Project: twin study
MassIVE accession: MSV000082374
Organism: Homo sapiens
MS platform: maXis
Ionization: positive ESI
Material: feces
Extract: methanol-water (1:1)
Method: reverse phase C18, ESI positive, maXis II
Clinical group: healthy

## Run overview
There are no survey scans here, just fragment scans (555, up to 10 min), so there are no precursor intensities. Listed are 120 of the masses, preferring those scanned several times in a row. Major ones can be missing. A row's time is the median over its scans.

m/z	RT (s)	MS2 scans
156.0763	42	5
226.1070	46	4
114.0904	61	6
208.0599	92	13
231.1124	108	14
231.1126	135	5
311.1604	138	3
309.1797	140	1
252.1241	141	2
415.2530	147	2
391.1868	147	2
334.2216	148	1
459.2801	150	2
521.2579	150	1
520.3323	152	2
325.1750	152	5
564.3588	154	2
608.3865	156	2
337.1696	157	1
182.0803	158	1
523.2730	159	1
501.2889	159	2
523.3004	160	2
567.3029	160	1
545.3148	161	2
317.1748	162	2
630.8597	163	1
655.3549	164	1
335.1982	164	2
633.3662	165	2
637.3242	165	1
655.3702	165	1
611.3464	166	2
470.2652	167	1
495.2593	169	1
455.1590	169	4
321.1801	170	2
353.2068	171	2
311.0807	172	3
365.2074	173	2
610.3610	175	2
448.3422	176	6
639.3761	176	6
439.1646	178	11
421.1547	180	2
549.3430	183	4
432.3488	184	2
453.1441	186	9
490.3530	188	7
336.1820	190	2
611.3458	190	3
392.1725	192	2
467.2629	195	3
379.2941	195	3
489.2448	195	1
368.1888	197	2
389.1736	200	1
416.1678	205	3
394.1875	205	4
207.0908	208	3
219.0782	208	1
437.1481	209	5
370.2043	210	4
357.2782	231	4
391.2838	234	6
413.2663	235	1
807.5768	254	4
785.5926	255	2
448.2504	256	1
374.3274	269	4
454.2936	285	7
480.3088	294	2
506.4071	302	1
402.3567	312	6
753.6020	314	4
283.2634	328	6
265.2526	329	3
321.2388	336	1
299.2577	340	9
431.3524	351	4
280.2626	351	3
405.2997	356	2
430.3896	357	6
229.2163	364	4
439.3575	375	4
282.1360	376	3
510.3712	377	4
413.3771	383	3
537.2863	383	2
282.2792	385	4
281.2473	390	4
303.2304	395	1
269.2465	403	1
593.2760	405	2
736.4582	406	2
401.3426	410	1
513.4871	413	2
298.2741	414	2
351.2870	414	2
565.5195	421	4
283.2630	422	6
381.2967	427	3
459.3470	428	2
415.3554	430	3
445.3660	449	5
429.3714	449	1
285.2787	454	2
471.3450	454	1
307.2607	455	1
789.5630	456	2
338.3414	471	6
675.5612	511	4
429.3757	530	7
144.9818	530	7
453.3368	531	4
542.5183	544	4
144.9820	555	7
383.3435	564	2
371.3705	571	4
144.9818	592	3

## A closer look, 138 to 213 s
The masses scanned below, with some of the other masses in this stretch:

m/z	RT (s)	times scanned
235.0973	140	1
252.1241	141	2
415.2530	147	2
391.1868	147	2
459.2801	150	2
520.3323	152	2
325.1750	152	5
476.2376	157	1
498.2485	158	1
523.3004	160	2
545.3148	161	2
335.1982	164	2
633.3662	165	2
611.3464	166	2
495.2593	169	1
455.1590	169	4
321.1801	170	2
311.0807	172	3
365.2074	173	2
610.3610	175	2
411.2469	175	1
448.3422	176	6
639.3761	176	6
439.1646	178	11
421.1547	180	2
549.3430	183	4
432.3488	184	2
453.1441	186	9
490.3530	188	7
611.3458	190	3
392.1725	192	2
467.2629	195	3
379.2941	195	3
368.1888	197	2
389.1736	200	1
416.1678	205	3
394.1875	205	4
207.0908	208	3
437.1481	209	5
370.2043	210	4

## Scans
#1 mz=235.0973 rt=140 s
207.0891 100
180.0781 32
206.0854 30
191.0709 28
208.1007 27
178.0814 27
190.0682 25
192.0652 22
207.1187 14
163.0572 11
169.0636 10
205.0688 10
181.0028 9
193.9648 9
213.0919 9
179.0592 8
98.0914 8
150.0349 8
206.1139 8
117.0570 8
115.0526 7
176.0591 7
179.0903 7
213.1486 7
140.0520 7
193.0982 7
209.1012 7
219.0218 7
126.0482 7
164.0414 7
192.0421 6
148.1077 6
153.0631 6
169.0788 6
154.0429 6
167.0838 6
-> Ion formula probably C14H11N4+. This scan alone may not settle the call. Much of the strong signal is not assigned to this ion.

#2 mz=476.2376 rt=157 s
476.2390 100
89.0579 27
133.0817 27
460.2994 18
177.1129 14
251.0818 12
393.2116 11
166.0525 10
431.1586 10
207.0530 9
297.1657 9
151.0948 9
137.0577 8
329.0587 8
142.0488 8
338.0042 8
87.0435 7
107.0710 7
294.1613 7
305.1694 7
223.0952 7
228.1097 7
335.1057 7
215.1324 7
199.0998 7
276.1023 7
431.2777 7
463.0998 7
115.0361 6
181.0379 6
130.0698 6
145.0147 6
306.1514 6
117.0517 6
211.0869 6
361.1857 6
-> By mass alone: 142.0488 C6H8NO3+, 87.0435 C4H7O2+.

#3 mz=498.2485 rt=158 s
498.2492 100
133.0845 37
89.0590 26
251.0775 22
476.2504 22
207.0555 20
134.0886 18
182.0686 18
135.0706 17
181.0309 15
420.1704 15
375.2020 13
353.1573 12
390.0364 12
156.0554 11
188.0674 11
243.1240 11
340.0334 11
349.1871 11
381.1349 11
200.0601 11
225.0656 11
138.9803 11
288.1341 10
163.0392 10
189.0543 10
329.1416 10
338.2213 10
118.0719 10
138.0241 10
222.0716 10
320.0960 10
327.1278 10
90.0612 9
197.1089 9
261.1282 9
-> By mass alone: 89.0590 C4H9O2+.

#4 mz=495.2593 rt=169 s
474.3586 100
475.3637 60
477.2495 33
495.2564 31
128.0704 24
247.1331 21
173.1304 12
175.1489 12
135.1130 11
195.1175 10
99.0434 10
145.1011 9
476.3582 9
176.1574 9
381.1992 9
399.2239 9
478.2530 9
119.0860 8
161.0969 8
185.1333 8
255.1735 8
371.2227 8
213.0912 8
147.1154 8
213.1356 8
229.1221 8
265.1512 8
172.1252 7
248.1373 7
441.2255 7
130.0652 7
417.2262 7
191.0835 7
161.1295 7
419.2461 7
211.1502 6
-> Ion formula probably C26H39O9+. This scan alone may not settle the call. Much of the strong signal is not assigned to this ion.

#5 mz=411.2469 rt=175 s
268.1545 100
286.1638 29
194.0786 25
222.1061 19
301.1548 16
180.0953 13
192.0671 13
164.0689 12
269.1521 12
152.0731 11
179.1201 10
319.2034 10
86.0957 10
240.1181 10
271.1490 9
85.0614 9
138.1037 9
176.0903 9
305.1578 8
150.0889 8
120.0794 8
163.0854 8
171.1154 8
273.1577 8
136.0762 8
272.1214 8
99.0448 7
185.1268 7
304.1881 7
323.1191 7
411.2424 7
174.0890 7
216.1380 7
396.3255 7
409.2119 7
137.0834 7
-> By mass alone: 136.0762 C8H10NO+, 86.0957 C5H12N+.

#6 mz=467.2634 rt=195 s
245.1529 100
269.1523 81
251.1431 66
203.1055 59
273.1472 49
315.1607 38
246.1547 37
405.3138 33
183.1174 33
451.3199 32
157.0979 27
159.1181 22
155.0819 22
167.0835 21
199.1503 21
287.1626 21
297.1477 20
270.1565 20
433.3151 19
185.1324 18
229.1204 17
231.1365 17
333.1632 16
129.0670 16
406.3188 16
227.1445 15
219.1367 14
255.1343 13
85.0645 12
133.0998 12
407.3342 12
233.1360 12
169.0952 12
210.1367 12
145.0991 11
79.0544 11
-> Ion formula probably C25H39O8+. This scan alone may not settle the call. Much of the strong signal is not assigned to this ion.

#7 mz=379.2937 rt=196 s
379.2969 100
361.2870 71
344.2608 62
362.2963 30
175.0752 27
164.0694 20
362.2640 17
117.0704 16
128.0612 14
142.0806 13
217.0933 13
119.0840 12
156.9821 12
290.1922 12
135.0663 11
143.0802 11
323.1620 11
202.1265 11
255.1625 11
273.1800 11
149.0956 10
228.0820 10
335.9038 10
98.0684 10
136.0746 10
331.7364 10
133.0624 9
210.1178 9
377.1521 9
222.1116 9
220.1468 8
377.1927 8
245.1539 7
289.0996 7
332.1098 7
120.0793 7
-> Ion formula probably C22H39N2O3+. This scan alone may not settle the call.

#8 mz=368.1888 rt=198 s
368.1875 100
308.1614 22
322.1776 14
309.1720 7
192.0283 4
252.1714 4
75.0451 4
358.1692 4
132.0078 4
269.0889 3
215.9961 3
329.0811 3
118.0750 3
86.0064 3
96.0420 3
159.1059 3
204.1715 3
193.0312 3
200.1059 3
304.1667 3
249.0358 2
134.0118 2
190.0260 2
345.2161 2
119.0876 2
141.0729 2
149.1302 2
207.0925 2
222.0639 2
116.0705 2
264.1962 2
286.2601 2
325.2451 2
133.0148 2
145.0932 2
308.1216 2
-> Ion formula probably C19H30NO4S+. This scan alone may not settle the call.

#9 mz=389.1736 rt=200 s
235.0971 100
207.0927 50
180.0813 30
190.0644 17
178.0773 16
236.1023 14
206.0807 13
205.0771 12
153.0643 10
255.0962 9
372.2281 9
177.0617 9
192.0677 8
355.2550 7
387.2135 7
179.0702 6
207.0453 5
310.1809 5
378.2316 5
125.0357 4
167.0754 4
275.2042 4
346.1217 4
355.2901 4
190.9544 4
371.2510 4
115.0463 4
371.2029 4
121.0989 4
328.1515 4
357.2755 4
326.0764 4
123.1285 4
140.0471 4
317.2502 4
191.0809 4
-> Ion formula probably C21H21N6O2+. This scan alone may not settle the call. Confidence 0.71.
Peak assignments:
- 178.0773 C14H10+•
- 180.0813 C13H10N+
- 190.0644 C14H8N+ (C7H13N5O2 lost)
- 235.0971 C14H11N4+ (C7H10N2O2 lost)
Structure candidates for C21H20N6O2 [M+H]+, most likely first:
- 0.13 CCCc1cc(=O)[nH]c(=O)n1Cc1ccc(-c2ccccc2-c2nn[nH]n2)cc1
- 0.09 CCCc1nc(C(=O)O)cn1Cc1ccc(-c2ccccc2-c2nn[nH]n2)cc1
- 0.06 CCCc1ncc(C(=O)O)n1Cc1ccc(-c2ccccc2-c2nn[nH]n2)cc1
- 0.72 other

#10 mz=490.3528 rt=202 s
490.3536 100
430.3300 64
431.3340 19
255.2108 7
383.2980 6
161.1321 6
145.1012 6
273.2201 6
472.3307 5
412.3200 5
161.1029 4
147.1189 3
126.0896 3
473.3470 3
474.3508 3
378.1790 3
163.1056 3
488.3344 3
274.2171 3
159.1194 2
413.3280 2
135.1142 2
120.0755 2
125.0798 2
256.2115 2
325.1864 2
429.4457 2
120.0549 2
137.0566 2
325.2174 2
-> Ion formula probably C29H48NO5+. Confidence 0.82.
Peak assignments:
- 145.1012 C11H13+
- 161.1321 C12H17+
- 255.2108 C19H27+
- 273.2201 C19H29O+
- 274.2171 C18H28NO+
- 412.3200 C27H42NO2+ (C2H6O3 lost)
- 430.3300 C27H44NO3+ (C2H4O2 lost)
- 490.3536 C29H48NO5+ (precursor)

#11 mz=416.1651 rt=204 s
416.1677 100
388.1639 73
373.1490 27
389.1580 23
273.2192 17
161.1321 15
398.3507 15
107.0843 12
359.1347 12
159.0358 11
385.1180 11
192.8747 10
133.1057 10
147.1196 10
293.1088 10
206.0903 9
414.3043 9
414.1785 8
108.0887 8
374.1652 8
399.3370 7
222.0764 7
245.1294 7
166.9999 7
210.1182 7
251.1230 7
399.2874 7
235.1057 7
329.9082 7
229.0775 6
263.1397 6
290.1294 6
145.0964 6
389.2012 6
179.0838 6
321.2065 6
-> By mass alone: 161.1321 C12H17+, 145.0964 C6H13N2O2+, 107.0843 C8H11+.

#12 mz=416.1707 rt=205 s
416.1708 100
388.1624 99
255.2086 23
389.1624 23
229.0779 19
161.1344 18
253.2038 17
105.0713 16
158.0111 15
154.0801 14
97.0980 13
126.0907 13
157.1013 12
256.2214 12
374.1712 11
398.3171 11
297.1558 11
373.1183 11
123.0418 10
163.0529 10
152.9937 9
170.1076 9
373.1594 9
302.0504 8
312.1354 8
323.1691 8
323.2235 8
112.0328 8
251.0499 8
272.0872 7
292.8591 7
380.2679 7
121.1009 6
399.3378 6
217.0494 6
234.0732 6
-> Composition C21H23N5NaO3+; not identified further. This ion alone may not settle the call.

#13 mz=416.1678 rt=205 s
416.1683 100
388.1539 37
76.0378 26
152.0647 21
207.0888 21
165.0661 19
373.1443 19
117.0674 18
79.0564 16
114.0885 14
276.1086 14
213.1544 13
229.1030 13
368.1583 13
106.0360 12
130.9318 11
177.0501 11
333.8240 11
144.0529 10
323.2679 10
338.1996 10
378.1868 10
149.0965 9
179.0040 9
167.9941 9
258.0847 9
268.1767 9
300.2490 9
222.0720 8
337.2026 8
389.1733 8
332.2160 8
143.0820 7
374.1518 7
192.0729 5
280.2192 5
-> Composition C21H23N5NaO3+; not identified further. This ion alone may not settle the call.

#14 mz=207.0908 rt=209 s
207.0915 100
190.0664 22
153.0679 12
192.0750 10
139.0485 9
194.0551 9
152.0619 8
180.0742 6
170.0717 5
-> Composition C14H11N2+; not identified further. This scan alone may not settle the call.

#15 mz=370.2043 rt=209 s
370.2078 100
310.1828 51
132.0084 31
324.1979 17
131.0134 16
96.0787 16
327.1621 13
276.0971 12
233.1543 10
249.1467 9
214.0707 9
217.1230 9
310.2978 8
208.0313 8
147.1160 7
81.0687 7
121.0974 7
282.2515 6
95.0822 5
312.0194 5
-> Losses from the precursor: CH2O2 to 324.1979, C2H4O2 to 310.1828. By mass alone: 147.1160 C11H15+.

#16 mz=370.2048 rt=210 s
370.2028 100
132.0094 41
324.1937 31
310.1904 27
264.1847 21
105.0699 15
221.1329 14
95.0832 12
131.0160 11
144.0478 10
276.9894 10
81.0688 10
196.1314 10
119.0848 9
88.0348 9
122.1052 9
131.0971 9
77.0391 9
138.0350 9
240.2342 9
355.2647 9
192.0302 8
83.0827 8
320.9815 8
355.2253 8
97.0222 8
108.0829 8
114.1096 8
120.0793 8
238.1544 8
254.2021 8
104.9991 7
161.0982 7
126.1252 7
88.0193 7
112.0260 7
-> Ion formula probably C19H32NO4S+.

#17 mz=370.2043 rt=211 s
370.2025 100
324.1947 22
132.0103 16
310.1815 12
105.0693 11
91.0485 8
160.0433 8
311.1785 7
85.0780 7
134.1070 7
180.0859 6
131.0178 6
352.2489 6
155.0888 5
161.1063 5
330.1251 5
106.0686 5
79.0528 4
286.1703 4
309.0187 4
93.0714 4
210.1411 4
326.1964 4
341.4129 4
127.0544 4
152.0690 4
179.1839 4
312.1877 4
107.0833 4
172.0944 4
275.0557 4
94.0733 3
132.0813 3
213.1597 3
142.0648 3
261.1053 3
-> Ion formula probably C19H32NO4S+.

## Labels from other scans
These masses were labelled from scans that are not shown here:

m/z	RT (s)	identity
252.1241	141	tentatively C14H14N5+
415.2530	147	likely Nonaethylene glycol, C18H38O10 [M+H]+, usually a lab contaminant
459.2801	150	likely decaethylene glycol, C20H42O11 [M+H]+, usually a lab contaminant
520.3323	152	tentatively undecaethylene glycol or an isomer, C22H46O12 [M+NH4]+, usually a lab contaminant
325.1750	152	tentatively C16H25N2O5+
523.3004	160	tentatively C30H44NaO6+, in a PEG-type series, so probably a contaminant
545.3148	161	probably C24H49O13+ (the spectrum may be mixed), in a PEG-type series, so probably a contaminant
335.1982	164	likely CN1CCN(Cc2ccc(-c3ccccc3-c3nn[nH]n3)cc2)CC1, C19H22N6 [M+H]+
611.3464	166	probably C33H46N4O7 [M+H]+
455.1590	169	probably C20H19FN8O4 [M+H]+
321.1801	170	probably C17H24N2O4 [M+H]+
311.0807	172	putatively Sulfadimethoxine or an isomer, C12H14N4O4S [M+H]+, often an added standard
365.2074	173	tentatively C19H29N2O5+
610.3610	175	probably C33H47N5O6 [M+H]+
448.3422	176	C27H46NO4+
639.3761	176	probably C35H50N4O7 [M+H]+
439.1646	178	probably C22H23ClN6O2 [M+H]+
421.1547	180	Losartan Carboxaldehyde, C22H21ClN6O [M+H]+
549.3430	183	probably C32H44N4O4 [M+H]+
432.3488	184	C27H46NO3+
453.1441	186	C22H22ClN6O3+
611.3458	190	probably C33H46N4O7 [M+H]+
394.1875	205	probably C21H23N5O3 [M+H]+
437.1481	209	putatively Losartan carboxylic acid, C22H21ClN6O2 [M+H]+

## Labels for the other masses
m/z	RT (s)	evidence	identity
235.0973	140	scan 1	tentatively C14H11N4+ (the spectrum may be mixed)
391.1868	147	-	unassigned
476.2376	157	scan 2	unassigned
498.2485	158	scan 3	unassigned
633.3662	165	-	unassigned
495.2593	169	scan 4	tentatively C26H39O9+ (the spectrum may be mixed)
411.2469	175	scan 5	unassigned
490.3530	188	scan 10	tentatively C29H48NO5+
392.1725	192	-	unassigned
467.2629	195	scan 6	tentatively C25H39O8+ (the spectrum may be mixed)
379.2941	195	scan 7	tentatively C22H39N2O3+
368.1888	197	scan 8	tentatively C19H30NO4S+
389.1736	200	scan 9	tentatively C21H21N6O2+
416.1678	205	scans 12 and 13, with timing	probably [M+Na]+ of the molecule that gives 394.1875 (C21H23N5O3)
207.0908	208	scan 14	probably C14H11N2+
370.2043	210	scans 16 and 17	tentatively C19H32NO4S+

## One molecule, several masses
- At 205 s, 2 masses probably come from one molecule, C21H23N5O3: 394.1875 [M+H]+ and 416.1678 [M+Na]+.